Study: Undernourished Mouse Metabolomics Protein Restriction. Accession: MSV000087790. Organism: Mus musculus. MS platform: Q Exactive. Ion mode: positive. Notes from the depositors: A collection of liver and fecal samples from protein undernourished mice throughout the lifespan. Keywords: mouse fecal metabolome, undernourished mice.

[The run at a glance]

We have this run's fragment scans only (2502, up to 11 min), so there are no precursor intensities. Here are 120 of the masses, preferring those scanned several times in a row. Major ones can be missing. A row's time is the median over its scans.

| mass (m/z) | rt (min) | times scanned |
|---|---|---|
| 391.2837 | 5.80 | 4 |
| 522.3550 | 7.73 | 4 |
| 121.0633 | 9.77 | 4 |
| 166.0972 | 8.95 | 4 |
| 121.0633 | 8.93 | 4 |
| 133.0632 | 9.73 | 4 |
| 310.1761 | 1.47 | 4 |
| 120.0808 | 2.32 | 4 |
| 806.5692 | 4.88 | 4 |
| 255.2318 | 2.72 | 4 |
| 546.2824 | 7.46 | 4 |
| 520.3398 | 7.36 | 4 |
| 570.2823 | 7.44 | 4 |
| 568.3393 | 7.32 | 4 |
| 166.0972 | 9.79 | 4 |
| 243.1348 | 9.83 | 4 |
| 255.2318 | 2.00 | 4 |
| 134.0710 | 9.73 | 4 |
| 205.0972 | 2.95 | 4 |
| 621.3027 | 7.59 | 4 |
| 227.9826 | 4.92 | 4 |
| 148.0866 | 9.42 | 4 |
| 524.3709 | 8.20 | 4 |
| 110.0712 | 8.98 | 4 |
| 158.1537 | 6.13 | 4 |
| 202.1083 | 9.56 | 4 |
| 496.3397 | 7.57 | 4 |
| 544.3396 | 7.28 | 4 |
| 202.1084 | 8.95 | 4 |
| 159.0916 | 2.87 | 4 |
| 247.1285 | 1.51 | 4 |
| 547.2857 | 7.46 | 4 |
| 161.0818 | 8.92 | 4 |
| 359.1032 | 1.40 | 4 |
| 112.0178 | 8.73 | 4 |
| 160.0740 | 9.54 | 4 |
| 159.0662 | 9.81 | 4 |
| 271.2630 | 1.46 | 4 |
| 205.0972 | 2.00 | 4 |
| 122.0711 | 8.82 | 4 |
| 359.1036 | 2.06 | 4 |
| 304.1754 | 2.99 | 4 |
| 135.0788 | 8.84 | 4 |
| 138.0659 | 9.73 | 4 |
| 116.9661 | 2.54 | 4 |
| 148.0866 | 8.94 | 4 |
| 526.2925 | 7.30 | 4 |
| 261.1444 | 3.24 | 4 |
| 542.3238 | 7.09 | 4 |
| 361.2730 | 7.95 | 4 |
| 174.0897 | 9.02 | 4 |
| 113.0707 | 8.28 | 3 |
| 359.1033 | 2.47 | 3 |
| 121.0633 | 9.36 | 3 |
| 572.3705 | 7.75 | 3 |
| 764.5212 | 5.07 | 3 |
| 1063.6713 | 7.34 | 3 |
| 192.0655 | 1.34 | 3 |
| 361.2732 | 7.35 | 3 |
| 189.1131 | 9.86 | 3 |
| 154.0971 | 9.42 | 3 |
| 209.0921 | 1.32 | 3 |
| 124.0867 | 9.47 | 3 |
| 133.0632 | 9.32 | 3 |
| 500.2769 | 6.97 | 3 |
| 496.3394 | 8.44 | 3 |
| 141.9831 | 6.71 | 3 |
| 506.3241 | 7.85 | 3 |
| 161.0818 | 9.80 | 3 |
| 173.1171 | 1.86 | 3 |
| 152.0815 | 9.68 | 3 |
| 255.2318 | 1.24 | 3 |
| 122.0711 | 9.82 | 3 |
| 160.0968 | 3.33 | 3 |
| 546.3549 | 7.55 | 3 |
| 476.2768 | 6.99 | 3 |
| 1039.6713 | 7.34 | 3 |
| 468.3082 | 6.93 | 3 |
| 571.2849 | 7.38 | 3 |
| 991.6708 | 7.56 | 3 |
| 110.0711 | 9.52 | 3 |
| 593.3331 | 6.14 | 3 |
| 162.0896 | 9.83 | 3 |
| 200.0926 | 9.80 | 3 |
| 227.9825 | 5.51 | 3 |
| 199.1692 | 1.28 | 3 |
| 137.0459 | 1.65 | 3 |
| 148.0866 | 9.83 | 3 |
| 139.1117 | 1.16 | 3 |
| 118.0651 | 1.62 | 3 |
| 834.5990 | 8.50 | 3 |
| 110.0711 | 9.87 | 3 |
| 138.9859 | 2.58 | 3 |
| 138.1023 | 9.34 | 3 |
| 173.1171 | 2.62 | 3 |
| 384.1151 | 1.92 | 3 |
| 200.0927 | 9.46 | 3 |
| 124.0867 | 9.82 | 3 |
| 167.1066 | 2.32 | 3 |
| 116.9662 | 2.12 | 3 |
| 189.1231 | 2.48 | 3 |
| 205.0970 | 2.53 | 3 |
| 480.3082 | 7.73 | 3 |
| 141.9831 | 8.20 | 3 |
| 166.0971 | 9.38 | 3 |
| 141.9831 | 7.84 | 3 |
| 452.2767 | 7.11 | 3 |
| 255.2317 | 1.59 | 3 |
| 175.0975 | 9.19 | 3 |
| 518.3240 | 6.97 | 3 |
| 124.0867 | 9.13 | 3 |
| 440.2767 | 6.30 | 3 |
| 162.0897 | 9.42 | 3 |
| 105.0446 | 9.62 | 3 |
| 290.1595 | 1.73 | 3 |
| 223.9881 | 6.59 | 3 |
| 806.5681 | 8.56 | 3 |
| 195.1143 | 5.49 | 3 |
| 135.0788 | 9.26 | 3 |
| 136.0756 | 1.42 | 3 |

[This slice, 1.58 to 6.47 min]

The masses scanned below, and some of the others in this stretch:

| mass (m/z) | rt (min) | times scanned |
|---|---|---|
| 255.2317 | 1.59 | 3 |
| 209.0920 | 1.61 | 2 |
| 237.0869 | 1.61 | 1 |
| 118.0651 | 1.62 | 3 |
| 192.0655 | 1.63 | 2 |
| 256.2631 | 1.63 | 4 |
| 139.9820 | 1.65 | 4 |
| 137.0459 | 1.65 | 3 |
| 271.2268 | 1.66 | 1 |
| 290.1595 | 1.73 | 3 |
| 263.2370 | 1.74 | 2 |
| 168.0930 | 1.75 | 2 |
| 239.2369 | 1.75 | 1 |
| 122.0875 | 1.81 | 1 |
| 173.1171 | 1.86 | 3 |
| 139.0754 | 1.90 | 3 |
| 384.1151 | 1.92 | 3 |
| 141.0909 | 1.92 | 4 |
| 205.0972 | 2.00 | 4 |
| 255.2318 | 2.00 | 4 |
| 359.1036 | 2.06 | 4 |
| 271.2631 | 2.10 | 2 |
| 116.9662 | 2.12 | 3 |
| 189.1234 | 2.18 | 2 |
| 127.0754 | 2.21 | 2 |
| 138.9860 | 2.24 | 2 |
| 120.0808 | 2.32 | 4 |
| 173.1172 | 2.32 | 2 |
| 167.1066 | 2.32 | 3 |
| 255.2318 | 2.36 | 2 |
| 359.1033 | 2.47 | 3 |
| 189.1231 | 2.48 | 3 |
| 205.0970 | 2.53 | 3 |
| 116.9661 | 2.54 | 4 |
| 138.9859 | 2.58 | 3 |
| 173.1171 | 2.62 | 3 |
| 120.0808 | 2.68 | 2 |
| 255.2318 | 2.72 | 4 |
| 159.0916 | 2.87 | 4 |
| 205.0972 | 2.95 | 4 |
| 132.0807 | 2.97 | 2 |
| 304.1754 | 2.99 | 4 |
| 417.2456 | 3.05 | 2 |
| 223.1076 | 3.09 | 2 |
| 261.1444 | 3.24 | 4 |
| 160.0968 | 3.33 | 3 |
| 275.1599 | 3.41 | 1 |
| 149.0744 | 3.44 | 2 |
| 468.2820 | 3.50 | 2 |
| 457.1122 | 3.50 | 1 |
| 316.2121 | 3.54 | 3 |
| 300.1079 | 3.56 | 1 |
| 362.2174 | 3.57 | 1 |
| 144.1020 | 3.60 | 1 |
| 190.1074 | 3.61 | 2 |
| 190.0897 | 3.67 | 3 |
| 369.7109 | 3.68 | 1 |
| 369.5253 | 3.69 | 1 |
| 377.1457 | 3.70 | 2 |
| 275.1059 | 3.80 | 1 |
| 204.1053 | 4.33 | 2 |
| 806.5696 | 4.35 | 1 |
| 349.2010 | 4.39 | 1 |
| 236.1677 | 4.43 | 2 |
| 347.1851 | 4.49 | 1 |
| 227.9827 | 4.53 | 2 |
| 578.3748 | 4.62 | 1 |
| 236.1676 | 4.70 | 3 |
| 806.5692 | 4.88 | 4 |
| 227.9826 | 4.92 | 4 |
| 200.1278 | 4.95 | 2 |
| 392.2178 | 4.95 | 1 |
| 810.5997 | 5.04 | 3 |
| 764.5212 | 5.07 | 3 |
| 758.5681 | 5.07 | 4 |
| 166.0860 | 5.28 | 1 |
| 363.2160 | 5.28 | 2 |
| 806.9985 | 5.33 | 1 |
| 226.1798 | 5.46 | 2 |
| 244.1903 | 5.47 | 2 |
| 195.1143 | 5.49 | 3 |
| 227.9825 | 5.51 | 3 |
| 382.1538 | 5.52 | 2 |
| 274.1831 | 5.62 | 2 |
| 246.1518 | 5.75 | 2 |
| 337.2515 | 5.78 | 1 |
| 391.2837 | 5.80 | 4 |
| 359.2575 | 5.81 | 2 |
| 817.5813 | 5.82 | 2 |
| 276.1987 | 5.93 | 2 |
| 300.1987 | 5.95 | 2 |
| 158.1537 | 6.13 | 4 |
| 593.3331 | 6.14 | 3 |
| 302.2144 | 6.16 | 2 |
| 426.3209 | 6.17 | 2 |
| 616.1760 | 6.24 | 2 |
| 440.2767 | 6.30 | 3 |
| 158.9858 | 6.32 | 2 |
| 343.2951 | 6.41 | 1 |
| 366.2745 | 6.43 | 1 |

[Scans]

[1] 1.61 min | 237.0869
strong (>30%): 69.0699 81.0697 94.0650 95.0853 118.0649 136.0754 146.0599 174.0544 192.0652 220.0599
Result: Tentative: Formylkynurenine (C11H12N2O4, [M+H]+), NC(CC(=O)c1ccccc1NC=O)C(=O)O, or a close isomer. (Organic oxygen compounds > Organooxygen compounds).
Peak assignments: 94.0650: C6H8N+ | 118.0649: C8H8N+ | 136.0754: C8H10NO+ | 146.0599: C9H8NO+ (loss of C2H5NO3) | 174.0544: C10H8NO2+ (loss of CH5NO2) | 192.0652: C10H10NO3+ (loss of CH3NO) | 220.0599: C11H10NO4+ (loss of NH3)

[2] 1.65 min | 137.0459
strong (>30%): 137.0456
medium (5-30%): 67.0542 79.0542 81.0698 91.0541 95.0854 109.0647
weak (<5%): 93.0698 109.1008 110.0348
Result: Composition C5H5N4O+; not identified further.

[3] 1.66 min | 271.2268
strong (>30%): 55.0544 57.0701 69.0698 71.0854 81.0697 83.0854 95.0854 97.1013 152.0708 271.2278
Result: Composition C16H31O3+; not identified further. Estimated probability 0.99.
Peak assignments: 55.0544: C4H7+ | 57.0701: C4H9+ | 69.0698: C5H9+ | 71.0854: C5H11+ | 81.0697: C6H9+ | 83.0854: C6H11+ | 95.0854: C7H11+ | 97.1013: C7H13+ | 271.2278: C16H31O3+ precursor

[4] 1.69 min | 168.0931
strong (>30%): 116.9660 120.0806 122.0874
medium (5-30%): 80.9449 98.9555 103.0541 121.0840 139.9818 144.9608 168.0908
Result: Neutral losses: CH2O2 to 122.0874. Fragments with one fitting formula: 103.0541 C8H7+. Formula: undetermined. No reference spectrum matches.

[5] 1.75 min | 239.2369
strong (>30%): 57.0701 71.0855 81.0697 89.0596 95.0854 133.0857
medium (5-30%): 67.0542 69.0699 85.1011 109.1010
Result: Composition C16H31O+; not identified further. Estimated probability 1.00. Likely class: Fatty Acyls.
Peak assignments: 57.0701: C4H9+ | 67.0542: C5H7+ | 69.0699: C5H9+ | 71.0855: C5H11+ | 81.0697: C6H9+ | 85.1011: C6H13+ | 95.0854: C7H11+ | 109.1010: C8H13+

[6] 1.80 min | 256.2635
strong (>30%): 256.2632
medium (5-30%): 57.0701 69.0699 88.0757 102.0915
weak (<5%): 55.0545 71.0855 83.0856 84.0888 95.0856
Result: [M+H]+ of C16H33NO; a weak lead is Palmitamide, CCCCCCCCCCCCCCCC(N)=O or something close to it. Estimated probability 0.57.
Peak assignments: 55.0545: C4H7+ | 57.0701: C4H9+ | 69.0699: C5H9+ | 71.0855: C5H11+ | 83.0856: C6H11+ | 88.0757: C4H10NO+ | 95.0856: C7H11+ | 102.0915: C5H12NO+ | 256.2632: C16H34NO+ precursor

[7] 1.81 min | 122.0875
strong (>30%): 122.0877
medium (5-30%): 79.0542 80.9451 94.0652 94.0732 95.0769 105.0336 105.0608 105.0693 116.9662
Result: Neutral losses: NH3 to 105.0608, HCN to 95.0769. Formula: undetermined. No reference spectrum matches.

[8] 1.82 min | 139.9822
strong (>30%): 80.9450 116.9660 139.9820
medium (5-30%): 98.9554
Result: Reads as inorganic or metal-containing ion. Estimated probability 0.80.

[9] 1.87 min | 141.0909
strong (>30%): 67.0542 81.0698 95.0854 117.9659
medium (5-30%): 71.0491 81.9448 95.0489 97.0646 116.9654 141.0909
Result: Likely formula C8H12O2 ([M+H]+, ion C8H13O2+). Estimated probability 0.75.
Possible structures for C8H14O3 [M+H-H2O]+ (probability): 2-Oxooctanoic acid, CCCCCCC(=O)C(=O)O: 10% | 4-keto-n-caprylic acid, CCCCC(=O)CCC(=O)O: 4% | not listed: 86%
Peak assignments: 67.0542: C5H7+ (loss of C3H6O2) | 71.0491: C4H7O+ (loss of C4H6O) | 81.0698: C6H9+ (loss of C2H4O2) | 95.0489: C6H7O+ (loss of C2H6O) | 95.0854: C7H11+ (loss of CH2O2) | 97.0646: C6H9O+ (loss of C2H4O) | 141.0909: C8H13O2+ precursor

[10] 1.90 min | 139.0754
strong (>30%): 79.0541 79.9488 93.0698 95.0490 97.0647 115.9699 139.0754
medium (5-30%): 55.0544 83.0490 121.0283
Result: Composition C8H11O2+; not identified further. Estimated probability 0.99.
Peak assignments: 55.0544: C4H7+ (loss of C4H4O2) | 79.0541: C6H7+ (loss of C2H4O2) | 83.0490: C5H7O+ (loss of C3H4O) | 93.0698: C7H9+ (loss of CH2O2) | 95.0490: C6H7O+ (loss of C2H4O) | 97.0647: C6H9O+ (loss of C2H2O) | 139.0754: C8H11O2+ precursor

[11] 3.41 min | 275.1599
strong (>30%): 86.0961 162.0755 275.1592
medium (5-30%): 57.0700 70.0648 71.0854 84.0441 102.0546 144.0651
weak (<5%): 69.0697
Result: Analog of Leu-Glu (CC(C)CC(N)C(=O)NC(CCC(=O)O)C(=O)O); mass difference +14.0157, +CH2. Formula C12H22N2O5, [M+H]+. The scaffold is a hypothesis.
Peak assignments: 57.0700: C4H9+ | 69.0697: C5H9+ | 70.0648: C4H8N+ | 71.0854: C5H11+ | 84.0441: C4H6NO+ | 86.0961: C5H12N+ | 102.0546: C4H8NO2+ | 144.0651: C6H10NO3+ | 162.0755: C6H12NO4+ | 275.1592: C12H23N2O5+ precursor

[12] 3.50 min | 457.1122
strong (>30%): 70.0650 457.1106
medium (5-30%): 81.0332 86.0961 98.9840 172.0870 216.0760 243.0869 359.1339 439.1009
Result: Formula C17H21N4O9P, ion [M+H]+. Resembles flavin mononucleotide (Cc1cc2nc3c(=O)[nH]c(=O)nc-3n(CC(O)C(O)C(O)COP(=O)(O)O)c2cc1C) but not peak for peak; possibly an isomer.
Peak assignments: 70.0650: C4H8N+ | 81.0332: C5H5O+ | 98.9840: H4O4P+ | 172.0870: C10H10N3+ | 216.0760: C11H10N3O2+ | 243.0869: C12H11N4O2+ | 359.1339: C17H19N4O5+ (loss of H3PO4) | 439.1009: C17H20N4O8P+ (loss of H2O) | 457.1106: C17H22N4O9P+ precursor

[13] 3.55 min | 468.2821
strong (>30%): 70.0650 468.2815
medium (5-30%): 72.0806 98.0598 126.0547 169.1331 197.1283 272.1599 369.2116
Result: Likely formula C22H37N5O6 ([M+H]+, ion C22H38N5O6+). Estimated probability 0.96. Likely class: Polypeptides.
Possible structures for C22H37N5O6 [M+H]+ (probability): CC(C)C(N)C(=O)N1CCCC1C(=O)N1CCCC1C(=O)NC(C(=O)NCC(=O)O)C(C)C (in silico): 20% | not listed: 80%
Peak assignments: 70.0650: C4H8N+ | 72.0806: C4H10N+ | 98.0598: C5H8NO+ | 126.0547: C6H8NO2+ | 169.1331: C9H17N2O+ | 197.1283: C10H17N2O2+ | 272.1599: C12H22N3O4+ | 369.2116: C17H29N4O5+ (loss of C5H9NO) | 468.2815: C22H38N5O6+ precursor

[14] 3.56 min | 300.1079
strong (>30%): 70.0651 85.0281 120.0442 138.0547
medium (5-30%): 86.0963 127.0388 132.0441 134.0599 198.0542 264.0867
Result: Likely formula C13H17NO7 ([M+H]+, ion C13H18NO7+). Estimated probability 0.95.
Possible structures for C13H17NO7 [M+H]+ (probability): O=C(O)c1ccccc1NC1OC(CO)C(O)C(O)C1O: 36% | anthraniloyl-O-glucose, Nc1ccccc1C(=O)OC1OC(CO)C(O)C(O)C1O: 5% | not listed: 59%
Peak assignments: 70.0651: C4H8N+ | 85.0281: C4H5O2+ | 86.0963: C5H12N+ | 120.0442: C7H6NO+ | 127.0388: C6H7O3+ | 132.0441: C8H6NO+ | 134.0599: C8H8NO+ | 138.0547: C7H8NO2+ | 198.0542: C12H8NO2+ | 264.0867: C13H14NO5+ (loss of 2 H2O)

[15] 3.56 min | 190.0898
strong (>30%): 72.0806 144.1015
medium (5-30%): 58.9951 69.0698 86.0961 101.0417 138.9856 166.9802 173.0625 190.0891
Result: Likely formula C8H15NO2S ([M+H]+, ion C8H16NO2S+). Estimated probability 0.98.
Possible structures for C8H15NO2S [M+H]+ (probability): 2-butyl-1,3-thiazolidine-4-carboxylic acid, CCCCC1NC(C(=O)O)CS1: 11% | 2-(2-methylpropyl)-1,3-thiazolidine-4-carboxylic acid, CC(C)CC1NC(C(=O)O)CS1: 6% | 2-butan-2-yl-1,3-thiazolidine-4-carboxylic acid, CCC(C)C1NC(C(=O)O)CS1: 4% | not listed: 79%
Peak assignments: 58.9951: C2H3S+ | 69.0698: C5H9+ | 72.0806: C4H10N+ | 86.0961: C5H12N+ | 101.0417: C5H9S+ (loss of C3H7NO2) | 144.1015: C7H14NO2+ (loss of CH2S) | 173.0625: C8H13O2S+ (loss of NH3) | 190.0891: C8H16NO2S+ precursor

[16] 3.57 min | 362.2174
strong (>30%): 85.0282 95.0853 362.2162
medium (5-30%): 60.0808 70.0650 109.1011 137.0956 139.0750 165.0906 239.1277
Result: [M+H]+ of CAR 10:1;O3, C17H31NO7. Estimated probability 0.98.
Peak assignments: 60.0808: C3H10N+ | 70.0650: C4H8N+ | 85.0282: C4H5O2+ | 95.0853: C7H11+ | 109.1011: C8H13+ | 137.0956: C9H13O+ | 139.0750: C8H11O2+ | 165.0906: C10H13O2+ | 362.2162: C17H32NO7+ precursor

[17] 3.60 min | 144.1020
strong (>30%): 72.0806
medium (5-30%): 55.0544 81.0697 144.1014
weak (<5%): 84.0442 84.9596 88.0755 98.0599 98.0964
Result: Composition C7H14NO2+; not identified further. Estimated probability 0.99.
Peak assignments: 55.0544: C4H7+ (loss of C3H7NO2) | 72.0806: C4H10N+ (loss of C3H4O2) | 81.0697: C6H9+ (loss of CH5NO2) | 88.0755: C4H10NO+ (loss of C3H4O) | 98.0599: C5H8NO+ (loss of C2H6O) | 144.1014: C7H14NO2+ precursor

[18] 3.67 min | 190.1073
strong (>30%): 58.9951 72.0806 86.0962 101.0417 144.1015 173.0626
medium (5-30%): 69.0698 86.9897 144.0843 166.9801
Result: Composition C8H16NO4+; not identified further.

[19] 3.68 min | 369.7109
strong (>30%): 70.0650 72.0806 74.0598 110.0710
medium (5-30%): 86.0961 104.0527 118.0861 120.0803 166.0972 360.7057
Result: Fragments with one fitting formula: 166.0972 C8H12N3O+, 120.0803 C8H10N+, 118.0861 C5H12NO2+, 110.0710 C5H8N3+, 86.0961 C5H12N+, 74.0598 C3H8NO+, 72.0806 C4H10N+, 70.0650 C4H8N+. Formula: undetermined. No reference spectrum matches.

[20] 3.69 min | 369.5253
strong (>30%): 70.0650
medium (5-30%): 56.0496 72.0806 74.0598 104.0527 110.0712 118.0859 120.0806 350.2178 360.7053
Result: Fragments with one fitting formula: 120.0806 C8H10N+, 118.0859 C5H12NO2+, 110.0712 C5H8N3+, 74.0598 C3H8NO+, 72.0806 C4H10N+, 70.0650 C4H8N+, 56.0496 C3H6N+. Formula: undetermined. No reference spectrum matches.

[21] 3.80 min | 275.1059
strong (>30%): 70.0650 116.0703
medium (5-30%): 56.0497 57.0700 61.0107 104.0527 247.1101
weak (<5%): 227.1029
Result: Likely formula C11H18N2O4S ([M+H]+, ion C11H19N2O4S+). Estimated probability 0.99. Likely class: Carboxylic acids and derivatives.
Possible structures for C11H18N2O4S [M+H]+ (probability): CSCCC(NC=O)C(=O)N1CCCC1C(=O)O (in silico): 23% | not listed: 77%
Peak assignments: 56.0497: C3H6N+ | 57.0700: C4H9+ | 61.0107: C2H5S+ | 70.0650: C4H8N+ | 104.0527: C4H10NS+ | 116.0703: C5H10NO2+ | 247.1101: C10H19N2O3S+ (loss of CO)

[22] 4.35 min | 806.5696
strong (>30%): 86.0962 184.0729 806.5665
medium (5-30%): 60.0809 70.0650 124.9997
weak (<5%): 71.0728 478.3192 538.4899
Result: Fragments are those of a phosphatidylcholine. Mass fits PC 38:6, C46H80NO8P, as [M+H]+. Only the total of carbons and double bonds is known.
Peak assignments: 60.0809: C3H10N+ | 70.0650: C4H8N+ | 86.0962: C5H12N+ | 124.9997: C2H6O4P+ | 184.0729: C5H15NO4P+ | 806.5665: C46H81NO8P+ precursor

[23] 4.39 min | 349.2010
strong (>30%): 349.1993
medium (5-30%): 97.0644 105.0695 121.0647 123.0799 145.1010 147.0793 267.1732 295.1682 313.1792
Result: Composition C20H29O5+; not identified further. Estimated probability 1.00.
Peak assignments: 97.0644: C6H9O+ | 105.0695: C8H9+ | 121.0647: C8H9O+ | 123.0799: C8H11O+ | 145.1010: C11H13+ | 147.0793: C10H11O+ | 267.1732: C19H23O+ | 295.1682: C20H23O2+ (loss of 3 H2O) | 313.1792: C20H25O3+ (loss of 2 H2O) | 349.1993: C20H29O5+ precursor

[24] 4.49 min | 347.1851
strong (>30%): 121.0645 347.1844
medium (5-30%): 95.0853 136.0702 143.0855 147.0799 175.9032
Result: Composition C20H27O5+; not identified further. Estimated probability 0.91.
Possible structures for C20H26O5 [M+H]+ (probability): Prednienic acid, CC12C=CC(=O)C=C1CCC1C2C(O)CC2(C)C1CCC2(O)C(=O)O: 16% | COc1ccc(COC2C=C(C)C(=O)CC(C)(C)C2OC(C)=O)cc1: 5% | COC(=O)C1C(C)C2CC1C(C(=O)OCc1ccc(OC)cc1)C2C: 4% | COc1ccc(COC2C3CCC=C4C(O)CCC2(OC)OC43)cc1: 4% | not listed: 71%
Peak assignments: 95.0853: C7H11+ | 121.0645: C8H9O+ | 143.0855: C11H11+ | 147.0799: C10H11O+ | 347.1844: C20H27O5+ precursor

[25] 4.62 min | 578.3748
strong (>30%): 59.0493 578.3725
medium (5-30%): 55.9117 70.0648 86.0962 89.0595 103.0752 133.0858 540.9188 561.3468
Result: Composition C25H56NO13+; not identified further. Estimated probability 0.99. Likely class: Organooxygen compounds.
Peak assignments: 59.0493: C3H7O+ | 89.0595: C4H9O2+ | 103.0752: C5H11O2+ | 133.0858: C6H13O3+ | 561.3468: C25H53O13+ (loss of NH3) | 578.3725: C25H56NO13+ precursor

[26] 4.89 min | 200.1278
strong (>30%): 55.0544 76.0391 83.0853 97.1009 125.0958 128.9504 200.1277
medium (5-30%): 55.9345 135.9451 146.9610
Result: Composition C10H18NO3+; not identified further. Estimated probability 1.00. Likely class: Carboxylic acids and derivatives.
Peak assignments: 55.0544: C4H7+ | 76.0391: C2H6NO2+ | 83.0853: C6H11+ | 97.1009: C7H13+ | 125.0958: C8H13O+ (loss of C2H5NO2) | 200.1277: C10H18NO3+ precursor

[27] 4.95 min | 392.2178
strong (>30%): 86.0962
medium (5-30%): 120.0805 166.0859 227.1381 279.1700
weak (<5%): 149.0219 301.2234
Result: Likely formula C20H29N3O5 ([M+H]+, ion C20H30N3O5+). Estimated probability 0.99. Likely class: Polypeptides.
Possible structures for C20H29N3O5 [M+H]+ (probability): CC(=O)NC(C)C(=O)NC(CC(C)C)C(=O)NC(Cc1ccccc1)C(=O)O (in silico): 16% | not listed: 84%
Peak assignments: 86.0962: C5H12N+ | 120.0805: C8H10N+ | 166.0859: C9H12NO2+ | 227.1381: C11H19N2O3+ | 279.1700: C15H23N2O3+

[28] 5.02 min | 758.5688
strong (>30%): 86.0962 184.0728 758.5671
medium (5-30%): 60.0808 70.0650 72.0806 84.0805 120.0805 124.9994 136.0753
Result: phosphatidylcholine; PC 34:2; C42H80NO8P; [M+H]+.
Peak assignments: 60.0808: C3H10N+ | 70.0650: C4H8N+ | 72.0806: C4H10N+ | 84.0805: C5H10N+ | 86.0962: C5H12N+ | 120.0805: C8H10N+ | 124.9994: C2H6O4P+ | 136.0753: C8H10NO+ | 184.0728: C5H15NO4P+ | 758.5671: C42H81NO8P+ precursor

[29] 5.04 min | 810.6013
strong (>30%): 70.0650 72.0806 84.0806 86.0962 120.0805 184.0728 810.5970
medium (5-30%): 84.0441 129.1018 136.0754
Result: phosphatidylcholine; PC 38:4; C46H84NO8P; [M+H]+.
Peak assignments: 70.0650: C4H8N+ | 72.0806: C4H10N+ | 84.0441: C4H6NO+ | 84.0806: C5H10N+ | 86.0962: C5H12N+ | 120.0805: C8H10N+ | 136.0754: C8H10NO+ | 184.0728: C5H15NO4P+ | 810.5970: C46H85NO8P+ precursor

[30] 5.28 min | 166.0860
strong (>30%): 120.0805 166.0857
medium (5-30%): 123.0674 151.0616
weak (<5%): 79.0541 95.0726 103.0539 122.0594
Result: [M+H]+ of C9H11NO2, probably Phenylalanine, NC(Cc1ccccc1)C(=O)O. Estimated probability 0.73.
Possible structures for C9H11NO2 [M+H]+ (probability): Phenylalanine, NC(Cc1ccccc1)C(=O)O: 73% | not listed: 27%
Peak assignments: 103.0539: C8H7+ (loss of CH5NO2) | 120.0805: C8H10N+ phenylalanine immonium | 122.0594: C7H8NO+ (loss of C2H4O) | 151.0616: C8H9NO2+• | 166.0857: C9H12NO2+ precursor

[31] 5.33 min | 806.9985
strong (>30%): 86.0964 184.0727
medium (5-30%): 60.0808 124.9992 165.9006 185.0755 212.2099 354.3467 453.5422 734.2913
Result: Fragments with one fitting formula: 86.0964 C5H12N+, 60.0808 C3H10N+. Formula: undetermined. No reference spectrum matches.

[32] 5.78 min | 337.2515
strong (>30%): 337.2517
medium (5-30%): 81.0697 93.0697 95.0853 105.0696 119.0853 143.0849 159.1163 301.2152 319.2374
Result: Best ion formula, uncertain: C24H33O+. This scan alone may not settle the call. Estimated probability 0.89.
Possible structures for C24H36O3 [M+H-2H2O]+ (probability): CC(CCC=O)C1CCC2C3C(=O)CC4CC(=O)CCC4(C)C3CCC12C: 6% | CC(CCC=O)C1CCC2C3CCC4CC(O)CCC4(C)C3=CC(=O)C12C: 4% | not listed: 90%
Peak assignments: 81.0697: C6H9+ | 93.0697: C7H9+ | 95.0853: C7H11+ | 105.0696: C8H9+ | 119.0853: C9H11+ | 143.0849: C11H11+ | 159.1163: C12H15+ | 337.2517: C24H33O+ precursor

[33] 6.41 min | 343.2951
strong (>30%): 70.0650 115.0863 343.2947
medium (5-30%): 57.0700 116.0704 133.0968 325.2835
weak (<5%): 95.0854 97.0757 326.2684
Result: Formula C19H38N2O3, ion [M+H]+. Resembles Ornithine-C14:0 (CCCCCCCCCCCCCC(=O)NC(CCCN)C(=O)O) but not peak for peak; possibly an isomer. The spectrum does not place double bonds or branches.
Peak assignments: 70.0650: C4H8N+ | 95.0854: C7H11+ | 97.0757: C5H9N2+ | 115.0863: C5H11N2O+ | 116.0704: C5H10NO2+ | 133.0968: C5H13N2O2+ | 326.2684: C19H36NO3+ (loss of NH3) | 343.2947: C19H39N2O3+ precursor

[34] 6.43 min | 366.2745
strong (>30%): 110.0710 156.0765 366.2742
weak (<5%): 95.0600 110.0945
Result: Likely formula C20H35N3O3 ([M+H]+, ion C20H36N3O3+). Estimated probability 1.00. Likely class: Carboxylic acids and derivatives.
Possible structures for C20H35N3O3 [M+H]+ (probability): C14:0 N-Acyl Histidine, CCCCCCCCCCCCCC(=O)NC(Cc1cnc[nH]1)C(=O)O: 14% | not listed: 86%
Peak assignments: 95.0600: C5H7N2+ | 110.0710: C5H8N3+ | 156.0765: C6H10N3O2+ | 366.2742: C20H36N3O3+ precursor

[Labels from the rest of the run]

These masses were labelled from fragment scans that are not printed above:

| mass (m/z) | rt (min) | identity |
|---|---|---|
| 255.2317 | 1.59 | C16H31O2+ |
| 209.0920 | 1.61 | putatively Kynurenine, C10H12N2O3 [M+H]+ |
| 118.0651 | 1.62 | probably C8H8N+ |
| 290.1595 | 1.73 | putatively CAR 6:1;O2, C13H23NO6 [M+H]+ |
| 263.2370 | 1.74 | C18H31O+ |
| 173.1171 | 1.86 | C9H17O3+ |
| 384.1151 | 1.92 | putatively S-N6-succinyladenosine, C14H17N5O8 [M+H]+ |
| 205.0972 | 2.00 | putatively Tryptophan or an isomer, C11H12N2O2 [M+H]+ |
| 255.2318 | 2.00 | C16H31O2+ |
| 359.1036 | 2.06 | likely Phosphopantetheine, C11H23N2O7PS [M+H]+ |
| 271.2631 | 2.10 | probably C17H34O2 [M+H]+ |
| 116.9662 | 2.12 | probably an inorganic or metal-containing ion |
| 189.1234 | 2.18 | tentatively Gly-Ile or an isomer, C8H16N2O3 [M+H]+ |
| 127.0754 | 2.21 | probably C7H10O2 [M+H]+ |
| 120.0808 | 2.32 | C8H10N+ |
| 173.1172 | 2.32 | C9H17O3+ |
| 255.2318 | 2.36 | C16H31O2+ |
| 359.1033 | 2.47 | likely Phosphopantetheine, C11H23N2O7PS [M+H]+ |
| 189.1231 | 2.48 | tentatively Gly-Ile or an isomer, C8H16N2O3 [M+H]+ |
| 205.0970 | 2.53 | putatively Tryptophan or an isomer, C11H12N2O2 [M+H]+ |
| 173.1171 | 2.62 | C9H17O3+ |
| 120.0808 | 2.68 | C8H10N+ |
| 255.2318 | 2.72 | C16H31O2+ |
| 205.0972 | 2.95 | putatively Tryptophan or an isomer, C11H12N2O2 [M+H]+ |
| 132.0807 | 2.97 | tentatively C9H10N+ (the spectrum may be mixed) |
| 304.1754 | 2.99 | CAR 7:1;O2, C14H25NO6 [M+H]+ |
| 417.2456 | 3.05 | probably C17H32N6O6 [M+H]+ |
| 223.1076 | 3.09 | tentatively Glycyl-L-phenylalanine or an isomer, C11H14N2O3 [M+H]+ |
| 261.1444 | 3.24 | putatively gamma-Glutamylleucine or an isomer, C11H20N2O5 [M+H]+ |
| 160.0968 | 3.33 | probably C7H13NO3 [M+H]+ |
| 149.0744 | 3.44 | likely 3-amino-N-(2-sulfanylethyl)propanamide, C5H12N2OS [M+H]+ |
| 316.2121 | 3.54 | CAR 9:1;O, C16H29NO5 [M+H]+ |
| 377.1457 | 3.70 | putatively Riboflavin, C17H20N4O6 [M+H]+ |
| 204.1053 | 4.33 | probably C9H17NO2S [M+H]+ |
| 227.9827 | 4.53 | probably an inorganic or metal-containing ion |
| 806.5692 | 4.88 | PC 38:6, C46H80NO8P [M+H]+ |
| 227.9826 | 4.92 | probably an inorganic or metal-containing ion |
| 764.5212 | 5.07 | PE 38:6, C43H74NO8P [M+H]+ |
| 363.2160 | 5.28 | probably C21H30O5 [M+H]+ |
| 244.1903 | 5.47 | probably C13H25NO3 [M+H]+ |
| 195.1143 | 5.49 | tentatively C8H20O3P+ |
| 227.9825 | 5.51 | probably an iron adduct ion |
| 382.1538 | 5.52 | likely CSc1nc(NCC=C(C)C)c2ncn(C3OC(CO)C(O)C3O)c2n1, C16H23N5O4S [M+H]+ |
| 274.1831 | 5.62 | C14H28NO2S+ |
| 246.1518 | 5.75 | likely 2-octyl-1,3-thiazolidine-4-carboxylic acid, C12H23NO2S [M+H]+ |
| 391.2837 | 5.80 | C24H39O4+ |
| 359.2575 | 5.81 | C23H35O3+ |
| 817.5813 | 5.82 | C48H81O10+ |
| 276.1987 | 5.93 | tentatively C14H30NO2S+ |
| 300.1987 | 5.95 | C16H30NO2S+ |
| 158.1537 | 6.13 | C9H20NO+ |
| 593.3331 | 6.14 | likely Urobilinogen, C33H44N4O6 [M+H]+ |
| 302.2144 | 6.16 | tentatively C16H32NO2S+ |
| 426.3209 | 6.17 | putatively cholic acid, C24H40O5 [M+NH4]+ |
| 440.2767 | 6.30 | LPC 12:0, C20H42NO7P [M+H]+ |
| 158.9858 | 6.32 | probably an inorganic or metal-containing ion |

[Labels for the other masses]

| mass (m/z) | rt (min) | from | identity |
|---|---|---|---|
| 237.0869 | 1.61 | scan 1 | tentatively Formylkynurenine or an isomer, C11H12N2O4 [M+H]+ |
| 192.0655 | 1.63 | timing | probably [M+H-NH3]+ of the molecule that gives 209.0920 (putatively Kynurenine) |
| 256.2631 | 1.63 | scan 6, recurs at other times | tentatively Palmitamide or an isomer, C16H33NO [M+H]+, usually a lab contaminant (perhaps background, or a peak's tail) |
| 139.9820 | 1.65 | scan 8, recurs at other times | probably an inorganic or metal-containing ion (perhaps background, or a peak's tail) |
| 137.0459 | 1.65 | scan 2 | probably C5H5N4O+ |
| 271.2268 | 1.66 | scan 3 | C16H31O3+ |
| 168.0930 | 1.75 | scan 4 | unknown |
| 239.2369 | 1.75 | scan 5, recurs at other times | C16H31O+ (perhaps background, or a peak's tail) |
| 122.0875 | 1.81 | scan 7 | unknown |
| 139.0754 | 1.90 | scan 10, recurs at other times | C8H11O2+ (perhaps background, or a peak's tail) |
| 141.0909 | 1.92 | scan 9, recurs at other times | probably C8H12O2 [M+H]+ (perhaps background, or a peak's tail) |
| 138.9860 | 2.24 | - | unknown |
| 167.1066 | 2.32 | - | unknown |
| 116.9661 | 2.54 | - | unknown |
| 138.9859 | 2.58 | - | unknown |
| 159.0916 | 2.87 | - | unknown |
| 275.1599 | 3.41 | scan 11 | probably C12H22N2O5 [M+H]+ |
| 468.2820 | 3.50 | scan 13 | probably C22H37N5O6 [M+H]+ |
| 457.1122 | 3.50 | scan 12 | tentatively flavin mononucleotide or an isomer, C17H21N4O9P [M+H]+ |
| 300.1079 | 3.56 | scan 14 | probably C13H17NO7 [M+H]+ |
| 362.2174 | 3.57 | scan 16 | CAR 10:1;O3, C17H31NO7 [M+H]+ |
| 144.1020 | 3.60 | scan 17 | C7H14NO2+ |
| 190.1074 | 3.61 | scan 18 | probably C8H16NO4+ |
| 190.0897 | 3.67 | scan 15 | probably C8H15NO2S [M+H]+ |
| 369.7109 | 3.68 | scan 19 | unknown |
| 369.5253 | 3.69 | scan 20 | unknown |
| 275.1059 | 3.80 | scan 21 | probably C11H18N2O4S [M+H]+ |
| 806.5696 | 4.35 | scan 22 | PC 38:6, C46H80NO8P [M+H]+ |
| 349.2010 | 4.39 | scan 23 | C20H29O5+ |
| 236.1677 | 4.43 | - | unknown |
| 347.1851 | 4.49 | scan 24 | C20H27O5+ |
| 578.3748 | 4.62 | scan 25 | C25H56NO13+ |
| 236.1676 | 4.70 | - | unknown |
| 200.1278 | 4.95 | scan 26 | C10H18NO3+ |
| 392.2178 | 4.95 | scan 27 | probably C20H29N3O5 [M+H]+ |
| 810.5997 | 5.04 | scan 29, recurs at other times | PC 38:4, C46H84NO8P [M+H]+ (perhaps background, or a peak's tail) |
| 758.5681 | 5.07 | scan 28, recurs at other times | PC 34:2, C42H80NO8P [M+H]+ (perhaps background, or a peak's tail) |
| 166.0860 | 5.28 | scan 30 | likely Phenylalanine, C9H11NO2 [M+H]+ |
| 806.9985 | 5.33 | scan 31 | unknown |
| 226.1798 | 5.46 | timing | probably [M+H-H2O]+ of the molecule that gives 244.1903 (C13H25NO3) |
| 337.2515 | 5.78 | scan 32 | tentatively C24H33O+ |
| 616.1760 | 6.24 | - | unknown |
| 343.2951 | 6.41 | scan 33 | tentatively Ornithine-C14:0 or an isomer, C19H38N2O3 [M+H]+ |
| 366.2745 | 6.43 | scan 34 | probably C20H35N3O3 [M+H]+ |

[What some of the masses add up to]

- At 1.61 min, 2 masses probably come from one molecule, putatively Kynurenine (C10H12N2O3): 209.0920 [M+H]+ and 192.0655 [M+H-NH3]+.
- At 5.47 min, 2 masses probably come from one molecule, C13H25NO3: 244.1903 [M+H]+ and 226.1798 [M+H-H2O]+.